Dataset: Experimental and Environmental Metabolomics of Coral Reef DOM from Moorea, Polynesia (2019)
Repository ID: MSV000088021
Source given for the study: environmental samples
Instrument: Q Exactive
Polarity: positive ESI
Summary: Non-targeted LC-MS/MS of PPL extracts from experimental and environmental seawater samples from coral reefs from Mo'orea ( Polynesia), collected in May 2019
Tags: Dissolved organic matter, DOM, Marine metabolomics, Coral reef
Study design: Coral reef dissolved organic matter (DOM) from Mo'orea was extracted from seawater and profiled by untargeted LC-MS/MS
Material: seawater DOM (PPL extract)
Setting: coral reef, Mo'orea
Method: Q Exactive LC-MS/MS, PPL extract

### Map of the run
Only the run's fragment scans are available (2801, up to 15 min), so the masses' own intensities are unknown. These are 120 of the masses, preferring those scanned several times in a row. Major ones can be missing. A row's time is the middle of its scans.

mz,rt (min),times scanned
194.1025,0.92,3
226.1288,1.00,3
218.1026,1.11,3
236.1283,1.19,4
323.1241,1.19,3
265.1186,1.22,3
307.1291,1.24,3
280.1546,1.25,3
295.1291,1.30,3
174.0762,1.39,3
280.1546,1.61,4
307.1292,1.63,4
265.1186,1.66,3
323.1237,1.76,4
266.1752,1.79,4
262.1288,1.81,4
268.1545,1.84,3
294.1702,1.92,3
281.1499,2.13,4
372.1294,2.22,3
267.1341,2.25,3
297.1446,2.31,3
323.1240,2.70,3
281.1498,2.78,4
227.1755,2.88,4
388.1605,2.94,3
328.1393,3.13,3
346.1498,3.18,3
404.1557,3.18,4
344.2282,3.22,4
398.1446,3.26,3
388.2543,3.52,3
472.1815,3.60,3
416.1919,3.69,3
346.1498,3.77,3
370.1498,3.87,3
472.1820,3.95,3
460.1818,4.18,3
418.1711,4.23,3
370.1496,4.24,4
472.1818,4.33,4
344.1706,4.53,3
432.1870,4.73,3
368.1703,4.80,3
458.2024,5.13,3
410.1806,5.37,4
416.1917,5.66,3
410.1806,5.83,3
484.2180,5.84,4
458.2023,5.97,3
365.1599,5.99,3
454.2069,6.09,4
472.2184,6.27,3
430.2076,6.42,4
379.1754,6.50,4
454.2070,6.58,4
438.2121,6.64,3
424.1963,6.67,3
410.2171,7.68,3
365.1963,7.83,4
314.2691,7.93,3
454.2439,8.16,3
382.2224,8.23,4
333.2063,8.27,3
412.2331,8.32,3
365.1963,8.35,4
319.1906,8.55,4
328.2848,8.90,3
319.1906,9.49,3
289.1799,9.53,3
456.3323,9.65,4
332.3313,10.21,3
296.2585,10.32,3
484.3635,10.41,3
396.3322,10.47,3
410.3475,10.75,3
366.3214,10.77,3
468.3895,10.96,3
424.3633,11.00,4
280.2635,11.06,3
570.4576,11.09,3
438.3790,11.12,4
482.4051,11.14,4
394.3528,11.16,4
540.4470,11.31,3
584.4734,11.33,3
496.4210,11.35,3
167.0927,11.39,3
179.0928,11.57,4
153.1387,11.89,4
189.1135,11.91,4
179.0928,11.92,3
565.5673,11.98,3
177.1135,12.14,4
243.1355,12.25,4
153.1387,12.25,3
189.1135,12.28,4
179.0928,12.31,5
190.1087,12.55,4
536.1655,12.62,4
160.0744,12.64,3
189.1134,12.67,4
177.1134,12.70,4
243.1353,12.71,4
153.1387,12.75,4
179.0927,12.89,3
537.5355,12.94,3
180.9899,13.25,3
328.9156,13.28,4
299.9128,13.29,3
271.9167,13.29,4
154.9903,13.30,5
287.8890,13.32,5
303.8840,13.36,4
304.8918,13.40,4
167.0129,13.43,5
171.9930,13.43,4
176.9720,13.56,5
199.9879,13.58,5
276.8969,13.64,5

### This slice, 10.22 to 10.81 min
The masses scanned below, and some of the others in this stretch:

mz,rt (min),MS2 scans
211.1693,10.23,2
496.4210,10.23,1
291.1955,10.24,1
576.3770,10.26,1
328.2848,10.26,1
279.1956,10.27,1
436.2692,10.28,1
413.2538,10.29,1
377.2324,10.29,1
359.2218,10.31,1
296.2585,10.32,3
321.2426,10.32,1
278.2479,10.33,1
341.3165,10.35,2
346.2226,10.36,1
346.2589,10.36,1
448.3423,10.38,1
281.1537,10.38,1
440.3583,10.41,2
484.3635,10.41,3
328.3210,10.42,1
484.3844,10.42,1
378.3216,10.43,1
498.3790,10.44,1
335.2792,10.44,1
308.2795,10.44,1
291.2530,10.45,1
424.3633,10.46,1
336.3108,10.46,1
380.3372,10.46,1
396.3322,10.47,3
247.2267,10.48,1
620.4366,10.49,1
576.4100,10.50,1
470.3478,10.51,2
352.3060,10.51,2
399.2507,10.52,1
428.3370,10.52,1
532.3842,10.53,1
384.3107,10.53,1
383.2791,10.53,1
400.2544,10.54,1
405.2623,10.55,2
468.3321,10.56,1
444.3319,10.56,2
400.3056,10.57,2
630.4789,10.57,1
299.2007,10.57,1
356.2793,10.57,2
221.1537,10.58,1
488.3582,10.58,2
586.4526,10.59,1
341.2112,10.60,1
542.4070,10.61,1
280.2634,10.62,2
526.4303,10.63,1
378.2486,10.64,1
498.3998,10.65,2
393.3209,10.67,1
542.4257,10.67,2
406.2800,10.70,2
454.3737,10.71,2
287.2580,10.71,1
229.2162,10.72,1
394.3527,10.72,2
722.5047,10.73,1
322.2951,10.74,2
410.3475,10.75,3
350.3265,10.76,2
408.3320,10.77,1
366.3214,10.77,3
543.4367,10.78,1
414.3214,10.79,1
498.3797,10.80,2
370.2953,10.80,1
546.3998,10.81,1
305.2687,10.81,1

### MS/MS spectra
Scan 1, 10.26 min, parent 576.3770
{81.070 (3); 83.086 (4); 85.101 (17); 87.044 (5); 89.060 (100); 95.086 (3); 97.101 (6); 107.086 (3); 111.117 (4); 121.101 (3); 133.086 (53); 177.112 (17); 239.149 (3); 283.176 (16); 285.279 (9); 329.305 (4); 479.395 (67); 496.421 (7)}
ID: Likely formula C26H54O10S ([M+NH4]+, ion C26H58NO10S+). Estimated probability 0.93.
Peaks:
- 83.086: C6H11+
- 85.101: C6H13+
- 87.044: C4H7O2+
- 89.060: C4H9O2+
- 97.101: C7H13+
- 133.086: C6H13O3+
- 177.112: C8H17O4+
- 283.176: C12H27O7+
- 285.279: C18H37O2+
- 479.395: C26H55O7+ (H3NO3S lost)

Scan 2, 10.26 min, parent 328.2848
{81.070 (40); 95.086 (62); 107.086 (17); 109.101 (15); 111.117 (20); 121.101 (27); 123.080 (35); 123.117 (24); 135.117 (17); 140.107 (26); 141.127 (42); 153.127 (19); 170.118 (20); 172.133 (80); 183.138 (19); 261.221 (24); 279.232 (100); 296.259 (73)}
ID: Composition C19H38NO3+; not identified further. Estimated probability 1.00.
Peaks:
- 81.070: C6H9+
- 95.086: C7H11+
- 107.086: C8H11+
- 109.101: C8H13+
- 111.117: C8H15+
- 121.101: C9H13+
- 123.080: C8H11O+
- 123.117: C9H15+
- 135.117: C10H15+
- 140.107: C8H14NO+ (C11H24O2 lost)
- 141.127: C9H17O+ (C10H21NO2 lost)
- 153.127: C10H17O+ (C9H21NO2 lost)
- 170.118: C9H16NO2+ (C10H22O lost)
- 172.133: C9H18NO2+ (C10H20O lost)
- 183.138: C11H19O2+ (C8H19NO lost)
- 261.221: C18H29O+
- 279.232: C18H31O2+
- 296.259: C18H34NO2+ (CH4O lost)

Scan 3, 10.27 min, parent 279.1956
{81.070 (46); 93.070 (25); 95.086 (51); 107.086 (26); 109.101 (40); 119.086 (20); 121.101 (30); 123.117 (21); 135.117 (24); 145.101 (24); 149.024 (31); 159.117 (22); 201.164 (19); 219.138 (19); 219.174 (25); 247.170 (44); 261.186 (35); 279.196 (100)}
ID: Composition C17H27O3+; not identified further. Estimated probability 1.00.
Peaks:
- 81.070: C6H9+ (C11H18O3 lost)
- 93.070: C7H9+ (C10H18O3 lost)
- 95.086: C7H11+ (C10H16O3 lost)
- 107.086: C8H11+ (C9H16O3 lost)
- 109.101: C8H13+ (C9H14O3 lost)
- 119.086: C9H11+ (C8H16O3 lost)
- 121.101: C9H13+ (C8H14O3 lost)
- 123.117: C9H15+ (C8H12O3 lost)
- 135.117: C10H15+ (C7H12O3 lost)
- 145.101: C11H13+ (C6H14O3 lost)
- 159.117: C12H15+ (C5H12O3 lost)
- 201.164: C15H21+ (C2H6O3 lost)
- 219.138: C14H19O2+ (C3H8O lost)
- 219.174: C15H23O+ (C2H4O2 lost)
- 247.170: C16H23O2+ (CH4O lost)
- 261.186: C17H25O2+ (H2O lost)
- 279.196: C17H27O3+ (precursor)

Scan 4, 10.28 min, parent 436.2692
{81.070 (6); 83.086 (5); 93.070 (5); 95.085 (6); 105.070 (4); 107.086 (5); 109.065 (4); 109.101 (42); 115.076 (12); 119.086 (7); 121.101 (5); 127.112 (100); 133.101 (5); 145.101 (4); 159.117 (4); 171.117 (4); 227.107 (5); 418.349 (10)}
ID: Ion formula probably C24H38NO6+. Estimated probability 0.84.
Peaks:
- 81.070: C6H9+
- 83.086: C6H11+
- 93.070: C7H9+
- 95.085: C7H11+
- 107.086: C8H11+
- 109.101: C8H13+
- 115.076: C6H11O2+
- 119.086: C9H11+
- 121.101: C9H13+
- 127.112: C8H15O+
- 133.101: C10H13+
- 145.101: C11H13+
- 159.117: C12H15+
- 171.117: C13H15+
- 227.107: C15H15O2+

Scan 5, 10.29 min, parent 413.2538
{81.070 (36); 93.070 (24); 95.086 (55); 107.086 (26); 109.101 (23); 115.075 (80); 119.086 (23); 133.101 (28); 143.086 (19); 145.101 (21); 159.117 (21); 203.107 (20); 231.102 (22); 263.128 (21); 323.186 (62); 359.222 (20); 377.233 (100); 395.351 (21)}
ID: Likely formula C22H36O7 ([M+H]+, ion C22H37O7+). Estimated probability 0.86.
Peaks:
- 81.070: C6H9+
- 93.070: C7H9+
- 95.086: C7H11+
- 107.086: C8H11+
- 109.101: C8H13+
- 115.075: C6H11O2+
- 119.086: C9H11+
- 133.101: C10H13+
- 143.086: C11H11+
- 145.101: C11H13+
- 159.117: C12H15+
- 203.107: C13H15O2+
- 323.186: C18H27O5+ (C4H10O2 lost)
- 359.222: C22H31O4+ (3 H2O lost)
- 377.233: C22H33O5+ (2 H2O lost)

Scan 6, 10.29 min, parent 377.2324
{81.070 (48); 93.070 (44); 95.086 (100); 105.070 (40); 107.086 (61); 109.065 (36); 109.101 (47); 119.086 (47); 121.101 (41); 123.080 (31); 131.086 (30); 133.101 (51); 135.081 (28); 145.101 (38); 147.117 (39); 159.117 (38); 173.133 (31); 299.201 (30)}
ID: Comes out with scan 5, and together they fit one molecule, C22H36O7, as [M+H]+ there and [M+H-2H2O]+ here. So this ion is probably C22H33O5+.
Peaks:
- 81.070: C6H9+
- 93.070: C7H9+
- 95.086: C7H11+
- 105.070: C8H9+
- 107.086: C8H11+
- 109.065: C7H9O+
- 109.101: C8H13+
- 119.086: C9H11+
- 121.101: C9H13+
- 123.080: C8H11O+
- 131.086: C10H11+
- 133.101: C10H13+
- 135.081: C9H11O+
- 145.101: C11H13+
- 147.117: C11H15+
- 159.117: C12H15+
- 173.133: C13H17+
- 299.201: C20H27O2+ (C2H6O3 lost)

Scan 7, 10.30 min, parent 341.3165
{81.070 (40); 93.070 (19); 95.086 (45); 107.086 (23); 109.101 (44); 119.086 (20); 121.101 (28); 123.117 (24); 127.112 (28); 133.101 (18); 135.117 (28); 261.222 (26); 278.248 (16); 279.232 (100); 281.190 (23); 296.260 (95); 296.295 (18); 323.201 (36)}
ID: Ion formula probably C20H41N2O2+. This ion alone may not settle the call. Estimated probability 0.88.
Peaks:
- 81.070: C6H9+
- 93.070: C7H9+
- 95.086: C7H11+
- 107.086: C8H11+
- 109.101: C8H13+
- 119.086: C9H11+
- 121.101: C9H13+
- 123.117: C9H15+
- 127.112: C8H15O+
- 133.101: C10H13+
- 135.117: C10H15+
- 278.248: C18H32NO+
- 296.260: C18H34NO2+ (C2H7N lost)
- 296.295: C19H38NO+ (CH3NO lost)

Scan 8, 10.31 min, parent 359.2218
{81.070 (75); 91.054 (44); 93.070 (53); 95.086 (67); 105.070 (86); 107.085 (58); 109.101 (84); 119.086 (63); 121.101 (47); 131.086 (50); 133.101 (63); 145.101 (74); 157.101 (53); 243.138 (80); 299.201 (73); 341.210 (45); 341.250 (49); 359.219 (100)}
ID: Composition C22H31O4+; not identified further. Estimated probability 1.00.
Peaks:
- 81.070: C6H9+
- 91.054: C7H7+
- 93.070: C7H9+
- 95.086: C7H11+
- 105.070: C8H9+
- 107.085: C8H11+
- 109.101: C8H13+
- 119.086: C9H11+
- 121.101: C9H13+
- 131.086: C10H11+
- 133.101: C10H13+
- 145.101: C11H13+
- 157.101: C12H13+
- 243.138: C16H19O2+ (C6H12O2 lost)
- 299.201: C20H27O2+ (C2H4O2 lost)
- 359.219: C22H31O4+ (precursor)

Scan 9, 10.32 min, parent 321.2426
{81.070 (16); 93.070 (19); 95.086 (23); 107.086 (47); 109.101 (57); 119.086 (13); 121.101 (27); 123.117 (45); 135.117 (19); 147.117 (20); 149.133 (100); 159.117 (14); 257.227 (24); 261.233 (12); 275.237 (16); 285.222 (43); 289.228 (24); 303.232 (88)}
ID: Composition C20H33O3+; not identified further. Estimated probability 1.00. Class: Prenol lipids.
Peaks:
- 81.070: C6H9+
- 93.070: C7H9+
- 95.086: C7H11+
- 107.086: C8H11+
- 109.101: C8H13+
- 119.086: C9H11+
- 121.101: C9H13+
- 123.117: C9H15+ (C11H18O3 lost)
- 135.117: C10H15+ (C10H18O3 lost)
- 147.117: C11H15+ (C9H18O3 lost)
- 149.133: C11H17+ (C9H16O3 lost)
- 159.117: C12H15+ (C8H18O3 lost)
- 257.227: C19H29+ (CH2O2 + H2O lost)
- 275.237: C19H31O+ (CH2O2 lost)
- 285.222: C20H29O+ (2 H2O lost)
- 303.232: C20H31O2+ (H2O lost)

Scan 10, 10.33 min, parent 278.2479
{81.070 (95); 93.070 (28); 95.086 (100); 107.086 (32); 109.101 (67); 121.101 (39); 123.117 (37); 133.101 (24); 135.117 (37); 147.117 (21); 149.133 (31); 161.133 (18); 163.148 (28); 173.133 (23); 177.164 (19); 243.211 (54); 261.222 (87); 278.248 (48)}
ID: Composition C18H32NO+; not identified further. Estimated probability 0.96.
Peaks:
- 81.070: C6H9+ (C12H23NO lost)
- 93.070: C7H9+ (C11H23NO lost)
- 95.086: C7H11+ (C11H21NO lost)
- 107.086: C8H11+ (C10H21NO lost)
- 109.101: C8H13+ (C10H19NO lost)
- 121.101: C9H13+ (C9H19NO lost)
- 123.117: C9H15+ (C9H17NO lost)
- 133.101: C10H13+ (C8H19NO lost)
- 135.117: C10H15+ (C8H17NO lost)
- 147.117: C11H15+ (C7H17NO lost)
- 149.133: C11H17+ (C7H15NO lost)
- 161.133: C12H17+ (C6H15NO lost)
- 163.148: C12H19+ (C6H13NO lost)
- 177.164: C13H21+ (C5H11NO lost)
- 243.211: C18H27+ (H2O + NH3 lost)
- 261.222: C18H29O+ (NH3 lost)
- 278.248: C18H32NO+ (precursor)

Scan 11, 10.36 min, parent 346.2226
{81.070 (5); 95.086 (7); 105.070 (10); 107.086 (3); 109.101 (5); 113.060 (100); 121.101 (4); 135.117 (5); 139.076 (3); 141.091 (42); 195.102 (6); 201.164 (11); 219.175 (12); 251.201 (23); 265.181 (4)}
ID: Ion formula probably C17H32NO6+. Estimated probability 0.75.
Peaks:
- 81.070: C6H9+
- 95.086: C7H11+
- 105.070: C8H9+
- 109.101: C8H13+
- 113.060: C6H9O2+
- 121.101: C9H13+
- 135.117: C10H15+
- 141.091: C8H13O2+
- 201.164: C15H21+
- 219.175: C15H23O+
- 251.201: C16H27O2+ (CH5NO4 lost)

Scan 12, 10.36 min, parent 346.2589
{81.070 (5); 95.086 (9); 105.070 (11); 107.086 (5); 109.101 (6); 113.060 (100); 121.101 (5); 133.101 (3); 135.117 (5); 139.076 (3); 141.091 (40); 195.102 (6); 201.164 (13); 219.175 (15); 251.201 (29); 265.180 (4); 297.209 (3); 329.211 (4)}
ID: Likely formula C18H32O5 ([M+NH4]+, ion C18H36NO5+). Estimated probability 0.96.
Peaks:
- 81.070: C6H9+
- 95.086: C7H11+
- 105.070: C8H9+
- 107.086: C8H11+
- 109.101: C8H13+
- 113.060: C6H9O2+
- 121.101: C9H13+
- 135.117: C10H15+
- 141.091: C8H13O2+
- 201.164: C15H21+
- 219.175: C15H23O+
- 251.201: C16H27O2+

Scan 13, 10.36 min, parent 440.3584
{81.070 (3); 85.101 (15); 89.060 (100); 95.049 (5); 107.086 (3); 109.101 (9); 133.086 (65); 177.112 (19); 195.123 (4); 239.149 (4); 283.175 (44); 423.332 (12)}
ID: Likely formula C22H46O7 ([M+NH4]+, ion C22H50NO7+). Estimated probability 0.96. Class: Organooxygen compounds.
Possible structures for C22H46O7 [M+NH4]+ (probability):
- CCCCCCCCCCOCCOCCOCCOCCOCCOCCO (0.45)
- CC(C)CCCCCCCOCCOCCOCCOCCOCCOCCO (0.06)
- not listed (0.49)
Peaks:
- 85.101: C6H13+
- 89.060: C4H9O2+
- 95.049: C6H7O+
- 109.101: C8H13+
- 133.086: C6H13O3+
- 177.112: C8H17O4+
- 195.123: C8H19O5+
- 239.149: C10H23O6+
- 283.175: C12H27O7+ (C10H23N lost)
- 423.332: C22H47O7+ (NH3 lost)

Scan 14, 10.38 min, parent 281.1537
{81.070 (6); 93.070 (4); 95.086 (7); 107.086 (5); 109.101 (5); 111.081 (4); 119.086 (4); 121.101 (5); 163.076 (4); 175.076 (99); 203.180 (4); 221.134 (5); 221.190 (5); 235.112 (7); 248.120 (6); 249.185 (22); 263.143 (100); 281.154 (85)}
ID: Composition C19H21O2+; not identified further. Estimated probability 0.99.
Peaks:
- 81.070: C6H9+
- 95.086: C7H11+ (C12H10O2 lost)
- 107.086: C8H11+ (C11H10O2 lost)
- 109.101: C8H13+ (C11H8O2 lost)
- 121.101: C9H13+ (C10H8O2 lost)
- 163.076: C10H11O2+ (C9H10 lost)
- 175.076: C11H11O2+ (C8H10 lost)
- 221.134: C17H17+ (C2H4O2 lost)
- 235.112: C17H15O+ (C2H6O lost)
- 263.143: C19H19O+ (H2O lost)
- 281.154: C19H21O2+ (precursor)

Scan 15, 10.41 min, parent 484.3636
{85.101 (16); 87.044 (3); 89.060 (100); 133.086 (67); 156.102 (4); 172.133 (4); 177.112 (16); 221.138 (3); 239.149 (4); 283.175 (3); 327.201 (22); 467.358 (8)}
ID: Composition C27H50NO6+; not identified further. A better scan would help confirm this. Estimated probability 0.97.
Peaks:
- 85.101: C6H13+

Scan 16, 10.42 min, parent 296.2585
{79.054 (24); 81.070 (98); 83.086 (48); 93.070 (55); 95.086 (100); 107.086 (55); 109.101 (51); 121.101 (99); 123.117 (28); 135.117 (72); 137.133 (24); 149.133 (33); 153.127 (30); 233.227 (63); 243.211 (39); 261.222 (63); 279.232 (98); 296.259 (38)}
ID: Composition C18H34NO2+; not identified further. Estimated probability 1.00.
Peaks:
- 79.054: C6H7+
- 81.070: C6H9+
- 83.086: C6H11+
- 93.070: C7H9+
- 95.086: C7H11+
- 107.086: C8H11+ (C10H23NO2 lost)
- 109.101: C8H13+ (C10H21NO2 lost)
- 121.101: C9H13+ (C9H21NO2 lost)
- 123.117: C9H15+ (C9H19NO2 lost)
- 135.117: C10H15+ (C8H19NO2 lost)
- 137.133: C10H17+ (C8H17NO2 lost)
- 149.133: C11H17+ (C7H17NO2 lost)
- 153.127: C10H17O+ (C8H17NO lost)
- 233.227: C17H29+ (CH5NO2 lost)
- 243.211: C18H27+ (2 H2O + NH3 lost)
- 261.222: C18H29O+ (H2O + NH3 lost)
- 279.232: C18H31O2+ (NH3 lost)
- 296.259: C18H34NO2+ (precursor)

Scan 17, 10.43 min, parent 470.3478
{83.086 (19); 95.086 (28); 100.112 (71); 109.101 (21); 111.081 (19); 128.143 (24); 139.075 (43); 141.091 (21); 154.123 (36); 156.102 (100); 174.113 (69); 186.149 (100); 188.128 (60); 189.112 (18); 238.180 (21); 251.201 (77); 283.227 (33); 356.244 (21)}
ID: Composition C26H48NO6+; not identified further. Estimated probability 0.96.
Peaks:
- 83.086: C6H11+
- 95.086: C7H11+
- 100.112: C6H14N+
- 109.101: C8H13+
- 111.081: C7H11O+
- 128.143: C8H18N+
- 139.075: C8H11O2+
- 141.091: C8H13O2+
- 154.123: C9H16NO+
- 156.102: C8H14NO2+
- 174.113: C8H16NO3+
- 186.149: C10H20NO2+
- 188.128: C9H18NO3+
- 189.112: C9H17O4+
- 238.180: C14H24NO2+
- 251.201: C16H27O2+
- 283.227: C17H31O3+ (C9H17NO3 lost)
- 356.244: C19H34NO5+ (C7H14O lost)

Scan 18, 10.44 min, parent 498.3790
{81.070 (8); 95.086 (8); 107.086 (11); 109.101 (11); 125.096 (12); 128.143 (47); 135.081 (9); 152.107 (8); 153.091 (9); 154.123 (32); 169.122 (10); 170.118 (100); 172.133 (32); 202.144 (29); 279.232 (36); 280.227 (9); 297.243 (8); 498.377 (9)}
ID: Likely formula C28H51NO6 ([M+H]+, ion C28H52NO6+). Estimated probability 0.85.
Peaks:
- 81.070: C6H9+
- 95.086: C7H11+
- 107.086: C8H11+
- 109.101: C8H13+
- 125.096: C8H13O+
- 128.143: C8H18N+
- 135.081: C9H11O+
- 152.107: C9H14NO+
- 153.091: C9H13O2+
- 154.123: C9H16NO+
- 169.122: C10H17O2+
- 170.118: C9H16NO2+
- 172.133: C9H18NO2+
- 202.144: C10H20NO3+
- 279.232: C18H31O2+
- 280.227: C17H30NO2+
- 297.243: C18H33O3+
- 498.377: C28H52NO6+ (precursor)

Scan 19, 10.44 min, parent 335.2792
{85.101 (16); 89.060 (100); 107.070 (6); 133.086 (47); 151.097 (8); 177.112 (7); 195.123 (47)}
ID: Composition C18H39O5+; not identified further. Estimated probability 1.00.
Peaks:
- 85.101: C6H13+
- 107.070: C4H11O3+
- 151.097: C6H15O4+ (C12H24O lost)
- 195.123: C8H19O5+ (C10H20 lost)

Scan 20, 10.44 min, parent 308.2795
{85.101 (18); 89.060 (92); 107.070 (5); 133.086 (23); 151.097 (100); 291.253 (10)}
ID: [M+NH4]+ of C16H34O4; a weak lead is 2-[2-(2-decoxyethoxy)ethoxy]ethanol, CCCCCCCCCCOCCOCCOCCO or something close to it. Estimated probability 0.56. Class: Organooxygen compounds.
Peaks:
- 85.101: C6H13+
- 107.070: C4H11O3+
- 151.097: C6H15O4+ (C10H23N lost)
- 291.253: C16H35O4+ (NH3 lost)

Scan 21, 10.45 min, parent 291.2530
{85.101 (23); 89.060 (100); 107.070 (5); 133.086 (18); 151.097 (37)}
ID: Elutes with scan 20, and the two masses fit one molecule, C16H34O4, as [M+NH4]+ there and [M+H]+ here. So this ion is probably C16H35O4+.
Peaks:
- 85.101: C6H13+
- 107.070: C4H11O3+ (C12H24O lost)
- 151.097: C6H15O4+ (C10H20 lost)

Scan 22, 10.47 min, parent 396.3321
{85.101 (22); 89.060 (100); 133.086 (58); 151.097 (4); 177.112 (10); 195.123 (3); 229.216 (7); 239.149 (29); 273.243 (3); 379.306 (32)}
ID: [M+NH4]+ of C20H42O6; a weak lead is 2-[2-[2-[2-(2-decoxyethoxy)ethoxy]ethoxy]ethoxy]ethanol, CCCCCCCCCCOCCOCCOCCOCCOCCO or something close to it. Estimated probability 0.51.
Peaks:
- 85.101: C6H13+
- 89.060: C4H9O2+
- 133.086: C6H13O3+
- 151.097: C6H15O4+
- 177.112: C8H17O4+
- 239.149: C10H23O6+ (C10H23N lost)
- 379.306: C20H43O6+ (NH3 lost)

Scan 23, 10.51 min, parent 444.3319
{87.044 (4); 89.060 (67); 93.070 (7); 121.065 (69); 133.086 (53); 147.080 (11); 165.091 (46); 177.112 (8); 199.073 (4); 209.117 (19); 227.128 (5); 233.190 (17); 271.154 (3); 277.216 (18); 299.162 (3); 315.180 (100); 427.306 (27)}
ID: [M+NH4]+ of C24H42O6, probably CC(C)(C)CC(C)(C)c1ccc(OCCOCCOCCOCCOCCO)cc1. Estimated probability 0.77. Class: Benzene and substituted derivatives.
Possible structures for C24H42O6 [M+NH4]+ (probability):
- CC(C)(C)CC(C)(C)c1ccc(OCCOCCOCCOCCOCCO)cc1 (0.77)
- not listed (0.23)
Peaks:
- 93.070: C7H9+
- 121.065: C8H9O+
- 147.080: C10H11O+
- 165.091: C10H13O2+
- 209.117: C12H17O3+
- 227.128: C12H19O4+
- 233.190: C16H25O+
- 315.180: C16H27O6+ (C8H19N lost)
- 427.306: C24H43O6+ (NH3 lost)

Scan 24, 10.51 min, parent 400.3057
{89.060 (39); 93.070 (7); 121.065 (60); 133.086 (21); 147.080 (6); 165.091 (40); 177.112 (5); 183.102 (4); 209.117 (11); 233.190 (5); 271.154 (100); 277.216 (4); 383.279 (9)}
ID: [M+NH4]+ of C22H38O5, probably Triton X-45(n=4), CC(C)(C)CC(C)(C)c1ccc(OCCOCCOCCOCCO)cc1. Estimated probability 0.79. Class: Benzene and substituted derivatives.
Possible structures for C22H38O5 [M+NH4]+ (probability):
- Triton X-45(n=4), CC(C)(C)CC(C)(C)c1ccc(OCCOCCOCCOCCO)cc1 (0.79)
- not listed (0.21)
Peaks:
- 93.070: C7H9+
- 121.065: C8H9O+
- 147.080: C10H11O+
- 165.091: C10H13O2+
- 209.117: C12H17O3+
- 271.154: C14H23O5+ (C8H19N lost)
- 383.279: C22H39O5+ (NH3 lost)

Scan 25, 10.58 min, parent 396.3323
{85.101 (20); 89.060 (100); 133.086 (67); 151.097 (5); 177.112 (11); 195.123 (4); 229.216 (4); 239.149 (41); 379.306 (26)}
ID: [M+NH4]+ of C20H42O6; a weak lead is 2-[2-[2-[2-(2-decoxyethoxy)ethoxy]ethoxy]ethoxy]ethanol, CCCCCCCCCCOCCOCCOCCOCCOCCO or something close to it. Estimated probability 0.50. Class: Organooxygen compounds.
Peaks:
- 85.101: C6H13+
- 89.060: C4H9O2+
- 133.086: C6H13O3+
- 151.097: C6H15O4+
- 177.112: C8H17O4+
- 195.123: C8H19O5+
- 239.149: C10H23O6+ (C10H23N lost)
- 379.306: C20H43O6+ (NH3 lost)

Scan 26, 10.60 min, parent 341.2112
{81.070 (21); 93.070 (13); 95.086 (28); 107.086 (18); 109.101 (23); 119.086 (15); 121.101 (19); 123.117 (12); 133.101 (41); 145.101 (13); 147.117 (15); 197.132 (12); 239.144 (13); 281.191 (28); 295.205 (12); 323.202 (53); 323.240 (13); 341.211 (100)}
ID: Composition C22H29O3+; not identified further. Estimated probability 1.00.
Peaks:
- 81.070: C6H9+
- 93.070: C7H9+
- 95.086: C7H11+
- 107.086: C8H11+
- 109.101: C8H13+
- 119.086: C9H11+
- 121.101: C9H13+
- 123.117: C9H15+
- 133.101: C10H13+
- 145.101: C11H13+ (C11H16O3 lost)
- 147.117: C11H15+ (C11H14O3 lost)
- 197.132: C15H17+ (C7H12O3 lost)
- 239.144: C17H19O+ (C5H10O2 lost)
- 281.191: C20H25O+ (C2H4O2 lost)
- 295.205: C21H27O+ (CH2O2 lost)
- 323.202: C22H27O2+ (H2O lost)
- 341.211: C22H29O3+ (precursor)

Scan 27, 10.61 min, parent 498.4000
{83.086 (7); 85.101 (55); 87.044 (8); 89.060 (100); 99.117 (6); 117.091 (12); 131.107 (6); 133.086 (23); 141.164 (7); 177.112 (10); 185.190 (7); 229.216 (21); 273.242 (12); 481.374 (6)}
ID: [M+NH4]+ of C25H52O8; a weak lead is CCCCCCCCCCCOCCOCCOCCOCCOCCOCCOCCO or something close to it. Estimated probability 0.51. Class: Organooxygen compounds.
Peaks:
- 83.086: C6H11+
- 85.101: C6H13+
- 87.044: C4H7O2+
- 89.060: C4H9O2+
- 99.117: C7H15+
- 117.091: C6H13O2+
- 131.107: C7H15O2+
- 133.086: C6H13O3+
- 141.164: C10H21+
- 177.112: C8H17O4+
- 185.190: C12H25O+
- 229.216: C14H29O2+
- 273.242: C16H33O3+
- 481.374: C25H53O8+ (NH3 lost)

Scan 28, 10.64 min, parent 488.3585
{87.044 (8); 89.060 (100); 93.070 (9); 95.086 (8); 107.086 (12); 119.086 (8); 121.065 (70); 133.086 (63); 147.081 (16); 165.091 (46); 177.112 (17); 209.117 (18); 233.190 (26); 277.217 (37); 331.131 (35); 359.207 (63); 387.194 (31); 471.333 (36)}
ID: Tentatively CC(C)(C)CC(C)(C)c1ccc(OCCOCCOCCOCCOCCOCCO)cc1 (C26H46O7, [M+NH4]+). Estimated probability 0.51. Class: Benzene and substituted derivatives.
Possible structures for C26H46O7 [M+NH4]+ (probability):
- CC(C)(C)CC(C)(C)c1ccc(OCCOCCOCCOCCOCCOCCO)cc1 (0.51)
- not listed (0.49)
Peaks:
- 87.044: C4H7O2+
- 93.070: C7H9+
- 95.086: C7H11+
- 107.086: C8H11+
- 119.086: C9H11+
- 121.065: C8H9O+
- 147.081: C10H11O+
- 165.091: C10H13O2+
- 209.117: C12H17O3+
- 233.190: C16H25O+
- 359.207: C18H31O7+ (C8H19N lost)
- 471.333: C26H47O7+ (NH3 lost)

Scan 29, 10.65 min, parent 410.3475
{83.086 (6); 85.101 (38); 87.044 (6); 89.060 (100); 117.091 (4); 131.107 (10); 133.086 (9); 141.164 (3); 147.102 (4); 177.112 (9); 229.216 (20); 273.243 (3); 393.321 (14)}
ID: [M+NH4]+ of C21H44O6; a weak lead is 2-[2-[2-[2-(2-undecoxyethoxy)ethoxy]ethoxy]ethoxy]ethanol, CCCCCCCCCCCOCCOCCOCCOCCOCCO or something close to it. Estimated probability 0.51. Class: Organooxygen compounds.
Peaks:
- 83.086: C6H11+
- 85.101: C6H13+
- 87.044: C4H7O2+
- 131.107: C7H15O2+
- 393.321: C21H45O6+ (NH3 lost)

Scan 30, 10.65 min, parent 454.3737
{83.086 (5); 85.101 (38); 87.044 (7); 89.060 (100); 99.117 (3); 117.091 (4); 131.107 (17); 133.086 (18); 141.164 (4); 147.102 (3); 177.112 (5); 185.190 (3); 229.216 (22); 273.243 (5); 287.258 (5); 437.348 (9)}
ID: [M+NH4]+ of C23H48O7; a weak lead is CCCCCCCCCCCOCCOCCOCCOCCOCCOCCO or something close to it. Estimated probability 0.51. Class: Organooxygen compounds.
Peaks:
- 83.086: C6H11+
- 85.101: C6H13+
- 87.044: C4H7O2+
- 89.060: C4H9O2+
- 117.091: C6H13O2+
- 131.107: C7H15O2+
- 133.086: C6H13O3+
- 141.164: C10H21+
- 177.112: C8H17O4+
- 229.216: C14H29O2+
- 437.348: C23H49O7+ (NH3 lost)

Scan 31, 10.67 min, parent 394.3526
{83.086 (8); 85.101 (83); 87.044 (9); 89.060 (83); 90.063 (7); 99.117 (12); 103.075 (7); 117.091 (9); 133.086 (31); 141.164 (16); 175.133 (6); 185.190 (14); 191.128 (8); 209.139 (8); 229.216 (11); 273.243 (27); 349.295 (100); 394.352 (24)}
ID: Likely formula C21H44O5 ([M+NH4]+, ion C21H48NO5+). A better scan would help confirm this. Estimated probability 0.84.
Peaks:
- 83.086: C6H11+
- 85.101: C6H13+
- 87.044: C4H7O2+
- 99.117: C7H15+
- 103.075: C5H11O2+
- 117.091: C6H13O2+
- 141.164: C10H21+
- 175.133: C9H19O3+
- 185.190: C12H25O+
- 191.128: C9H19O4+
- 209.139: C9H21O5+ (C12H27N lost)
- 349.295: C19H41O5+ (C2H7N lost)
- 394.352: C21H48NO5+ (precursor)

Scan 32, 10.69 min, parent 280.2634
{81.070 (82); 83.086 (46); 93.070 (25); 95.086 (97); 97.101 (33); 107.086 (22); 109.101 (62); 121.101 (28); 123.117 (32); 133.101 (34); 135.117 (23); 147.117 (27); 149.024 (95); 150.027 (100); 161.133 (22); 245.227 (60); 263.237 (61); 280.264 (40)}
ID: Composition C18H34NO+; not identified further. Estimated probability 0.97. Class: Fatty Acyls.
Peaks:
- 81.070: C6H9+ (C12H25NO lost)
- 83.086: C6H11+ (C12H23NO lost)
- 93.070: C7H9+ (C11H25NO lost)
- 95.086: C7H11+ (C11H23NO lost)
- 97.101: C7H13+ (C11H21NO lost)
- 107.086: C8H11+ (C10H23NO lost)
- 109.101: C8H13+ (C10H21NO lost)
- 121.101: C9H13+ (C9H21NO lost)
- 123.117: C9H15+ (C9H19NO lost)
- 133.101: C10H13+
- 135.117: C10H15+ (C8H19NO lost)
- 147.117: C11H15+
- 245.227: C18H29+ (H2O + NH3 lost)
- 263.237: C18H31O+ (NH3 lost)
- 280.264: C18H34NO+ (precursor)

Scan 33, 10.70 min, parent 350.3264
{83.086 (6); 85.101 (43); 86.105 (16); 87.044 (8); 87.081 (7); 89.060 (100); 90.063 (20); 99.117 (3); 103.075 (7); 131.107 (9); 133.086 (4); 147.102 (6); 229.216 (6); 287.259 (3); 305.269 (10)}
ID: Likely formula C19H40O4 ([M+NH4]+, ion C19H44NO4+). Estimated probability 0.89.
Peaks:
- 83.086: C6H11+
- 85.101: C6H13+
- 87.044: C4H7O2+
- 87.081: C5H11O+
- 103.075: C5H11O2+
- 131.107: C7H15O2+
- 147.102: C7H15O3+
- 305.269: C17H37O4+ (C2H7N lost)

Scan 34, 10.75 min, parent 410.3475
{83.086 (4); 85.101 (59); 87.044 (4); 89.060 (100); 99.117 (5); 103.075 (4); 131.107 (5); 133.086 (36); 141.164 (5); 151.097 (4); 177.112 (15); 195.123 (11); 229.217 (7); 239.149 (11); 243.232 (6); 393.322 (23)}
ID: [M+NH4]+ of C21H44O6; a weak lead is 2-[2-[2-[2-(2-undecoxyethoxy)ethoxy]ethoxy]ethoxy]ethanol, CCCCCCCCCCCOCCOCCOCCOCCOCCO or something close to it. Estimated probability 0.51. Class: Organooxygen compounds.
Peaks:
- 83.086: C6H11+
- 85.101: C6H13+
- 87.044: C4H7O2+
- 99.117: C7H15+
- 131.107: C7H15O2+
- 141.164: C10H21+
- 195.123: C8H19O5+
- 239.149: C10H23O6+ (C11H25N lost)
- 393.322: C21H45O6+ (NH3 lost)

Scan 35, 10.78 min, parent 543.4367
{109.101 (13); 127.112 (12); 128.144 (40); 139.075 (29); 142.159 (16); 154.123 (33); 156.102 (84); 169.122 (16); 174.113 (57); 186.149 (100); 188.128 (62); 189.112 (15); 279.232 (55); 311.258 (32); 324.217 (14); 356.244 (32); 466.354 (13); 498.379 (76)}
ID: Composition C30H59N2O6+; not identified further. Estimated probability 0.91.
Peaks:
- 109.101: C8H13+
- 127.112: C8H15O+
- 128.144: C8H18N+
- 139.075: C8H11O2+
- 142.159: C9H20N+
- 154.123: C9H16NO+
- 156.102: C8H14NO2+
- 169.122: C10H17O2+
- 174.113: C8H16NO3+
- 186.149: C10H20NO2+
- 188.128: C9H18NO3+
- 189.112: C9H17O4+
- 279.232: C18H31O2+
- 311.258: C19H35O3+
- 356.244: C19H34NO5+ (C11H25NO lost)
- 466.354: C27H48NO5+
- 498.379: C28H52NO6+ (C2H7N lost)

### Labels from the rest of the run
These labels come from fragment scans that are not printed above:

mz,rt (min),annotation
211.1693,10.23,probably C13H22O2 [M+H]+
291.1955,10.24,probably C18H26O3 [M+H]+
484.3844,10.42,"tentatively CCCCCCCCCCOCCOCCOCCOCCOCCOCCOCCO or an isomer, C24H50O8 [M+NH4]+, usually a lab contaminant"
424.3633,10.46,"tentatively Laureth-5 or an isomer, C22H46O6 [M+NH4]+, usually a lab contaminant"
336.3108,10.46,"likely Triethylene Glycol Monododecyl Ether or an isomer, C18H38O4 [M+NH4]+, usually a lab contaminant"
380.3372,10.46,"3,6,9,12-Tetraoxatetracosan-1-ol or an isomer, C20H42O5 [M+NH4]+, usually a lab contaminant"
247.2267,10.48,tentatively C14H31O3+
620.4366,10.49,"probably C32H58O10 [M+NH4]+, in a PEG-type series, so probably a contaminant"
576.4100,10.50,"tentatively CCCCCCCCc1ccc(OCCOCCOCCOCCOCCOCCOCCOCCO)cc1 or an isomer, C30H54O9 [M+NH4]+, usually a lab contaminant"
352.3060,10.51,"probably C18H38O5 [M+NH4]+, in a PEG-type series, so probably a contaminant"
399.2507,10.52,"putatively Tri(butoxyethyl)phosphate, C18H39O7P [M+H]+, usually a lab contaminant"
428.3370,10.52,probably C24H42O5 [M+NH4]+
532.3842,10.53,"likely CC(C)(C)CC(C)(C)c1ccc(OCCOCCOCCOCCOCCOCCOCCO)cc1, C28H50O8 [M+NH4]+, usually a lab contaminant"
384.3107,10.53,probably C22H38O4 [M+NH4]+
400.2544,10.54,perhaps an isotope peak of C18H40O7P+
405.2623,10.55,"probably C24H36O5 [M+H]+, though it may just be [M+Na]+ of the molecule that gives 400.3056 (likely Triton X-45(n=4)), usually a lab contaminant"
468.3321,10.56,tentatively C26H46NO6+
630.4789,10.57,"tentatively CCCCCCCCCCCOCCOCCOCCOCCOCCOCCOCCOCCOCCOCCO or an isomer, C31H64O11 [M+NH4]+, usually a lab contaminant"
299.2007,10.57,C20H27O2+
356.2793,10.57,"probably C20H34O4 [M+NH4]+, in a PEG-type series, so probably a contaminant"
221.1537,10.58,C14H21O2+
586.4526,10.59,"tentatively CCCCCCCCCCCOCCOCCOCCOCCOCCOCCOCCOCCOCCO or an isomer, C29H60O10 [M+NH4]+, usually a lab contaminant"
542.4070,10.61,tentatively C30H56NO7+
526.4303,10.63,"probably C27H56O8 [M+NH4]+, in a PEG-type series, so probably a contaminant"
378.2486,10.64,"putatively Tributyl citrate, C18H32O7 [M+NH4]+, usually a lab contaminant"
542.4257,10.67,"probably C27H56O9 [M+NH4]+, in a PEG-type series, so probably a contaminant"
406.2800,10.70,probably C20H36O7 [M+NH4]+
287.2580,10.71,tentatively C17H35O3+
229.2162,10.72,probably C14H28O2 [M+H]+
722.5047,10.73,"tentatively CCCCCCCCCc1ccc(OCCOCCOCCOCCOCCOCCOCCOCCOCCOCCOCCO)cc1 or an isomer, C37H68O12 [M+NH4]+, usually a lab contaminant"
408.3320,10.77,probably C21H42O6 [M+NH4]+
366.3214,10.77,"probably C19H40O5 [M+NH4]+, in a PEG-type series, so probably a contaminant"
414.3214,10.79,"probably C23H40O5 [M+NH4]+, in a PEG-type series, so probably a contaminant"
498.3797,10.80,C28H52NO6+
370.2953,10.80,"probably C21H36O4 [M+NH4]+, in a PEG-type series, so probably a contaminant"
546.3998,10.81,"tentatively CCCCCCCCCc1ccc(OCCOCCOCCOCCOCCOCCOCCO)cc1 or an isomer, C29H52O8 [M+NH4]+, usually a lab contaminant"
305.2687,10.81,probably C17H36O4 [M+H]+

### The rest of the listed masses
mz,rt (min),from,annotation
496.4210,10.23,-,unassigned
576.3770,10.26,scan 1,probably C26H54O10S [M+NH4]+
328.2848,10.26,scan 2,C19H38NO3+
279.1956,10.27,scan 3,C17H27O3+
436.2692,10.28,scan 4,tentatively C24H38NO6+
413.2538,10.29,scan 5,probably C22H36O7 [M+H]+
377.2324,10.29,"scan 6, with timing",probably [M+H-2H2O]+ of the molecule that gives 413.2538 (C22H36O7)
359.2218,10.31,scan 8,C22H31O4+
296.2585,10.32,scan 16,C18H34NO2+
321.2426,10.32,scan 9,C20H33O3+
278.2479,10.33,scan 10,C18H32NO+
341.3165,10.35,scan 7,tentatively C20H41N2O2+
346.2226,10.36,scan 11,tentatively C17H32NO6+
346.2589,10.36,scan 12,probably C18H32O5 [M+NH4]+
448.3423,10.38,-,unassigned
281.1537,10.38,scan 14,C19H21O2+
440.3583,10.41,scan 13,"probably C22H46O7 [M+NH4]+, in a PEG-type series, so probably a contaminant"
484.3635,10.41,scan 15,probably C27H50NO6+
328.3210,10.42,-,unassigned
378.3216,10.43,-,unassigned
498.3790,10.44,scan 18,probably C28H51NO6 [M+H]+
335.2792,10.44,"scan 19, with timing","probably [M+H]+ of the molecule that gives 352.3060 (C18H38O5), in a PEG-type series, so probably a contaminant"
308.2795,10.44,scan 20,"tentatively 2-[2-(2-decoxyethoxy)ethoxy]ethanol or an isomer, C16H34O4 [M+NH4]+, usually a lab contaminant"
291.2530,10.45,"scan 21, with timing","probably [M+H]+ of the molecule that gives 308.2795 (tentatively 2-[2-(2-decoxyethoxy)ethoxy]ethanol or an isomer), usually a lab contaminant"
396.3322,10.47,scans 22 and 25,"tentatively 2-[2-[2-[2-(2-decoxyethoxy)ethoxy]ethoxy]ethoxy]ethanol or an isomer, C20H42O6 [M+NH4]+, usually a lab contaminant"
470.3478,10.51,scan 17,C26H48NO6+
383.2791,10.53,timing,"probably [M+H]+ of the molecule that gives 400.3056 (likely Triton X-45(n=4)), usually a lab contaminant"
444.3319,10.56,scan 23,"likely CC(C)(C)CC(C)(C)c1ccc(OCCOCCOCCOCCOCCO)cc1, C24H42O6 [M+NH4]+, usually a lab contaminant"
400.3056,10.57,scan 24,"likely Triton X-45(n=4), C22H38O5 [M+NH4]+, usually a lab contaminant"
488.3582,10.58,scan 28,"tentatively CC(C)(C)CC(C)(C)c1ccc(OCCOCCOCCOCCOCCOCCO)cc1, C26H46O7 [M+NH4]+, usually a lab contaminant"
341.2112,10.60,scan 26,C22H29O3+
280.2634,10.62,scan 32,C18H34NO+
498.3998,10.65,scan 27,"tentatively CCCCCCCCCCCOCCOCCOCCOCCOCCOCCOCCO or an isomer, C25H52O8 [M+NH4]+, usually a lab contaminant"
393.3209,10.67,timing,"probably [M+H]+ of the molecule that gives 410.3475 (C21H44O6), usually a lab contaminant"
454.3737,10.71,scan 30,"tentatively CCCCCCCCCCCOCCOCCOCCOCCOCCOCCO or an isomer, C23H48O7 [M+NH4]+, usually a lab contaminant"
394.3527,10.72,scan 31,"probably C21H44O5 [M+NH4]+, in a PEG-type series, so probably a contaminant"
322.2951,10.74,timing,probably [M+NH4]+ of the molecule that gives 305.2687 (C17H36O4)
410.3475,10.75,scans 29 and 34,"tentatively 2-[2-[2-[2-(2-undecoxyethoxy)ethoxy]ethoxy]ethoxy]ethanol or an isomer, C21H44O6 [M+NH4]+, usually a lab contaminant"
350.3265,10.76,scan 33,"probably C19H40O4 [M+NH4]+, in a PEG-type series, so probably a contaminant"
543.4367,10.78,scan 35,C30H59N2O6+

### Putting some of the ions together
- At 10.29 min, 2 masses probably come from one molecule, C22H36O7: 413.2538 [M+H]+ and 377.2324 [M+H-2H2O]+.
- At 10.44 min, 2 masses probably come from one molecule, tentatively 2-[2-(2-decoxyethoxy)ethoxy]ethanol or an isomer (C16H34O4), usually a lab contaminant: 308.2795 [M+NH4]+ and 291.2530 [M+H]+.
- At 10.51 min, 2 masses probably come from one molecule, C18H38O5, in a PEG-type series, so probably a contaminant: 352.3060 [M+NH4]+ and 335.2792 [M+H]+.
- At 10.57 min, 2 masses probably come from one molecule, likely Triton X-45(n=4) (C22H38O5), usually a lab contaminant: 400.3056 [M+NH4]+ and 383.2791 [M+H]+.
- At 10.75 min, 2 masses probably come from one molecule, tentatively 2-[2-[2-[2-(2-undecoxyethoxy)ethoxy]ethoxy]ethoxy]ethanol or an isomer (C21H44O6), usually a lab contaminant: 410.3475 [M+NH4]+ and 393.3209 [M+H]+.
- At 10.81 min, 2 masses probably come from one molecule, C17H36O4: 305.2687 [M+H]+ and 322.2951 [M+NH4]+.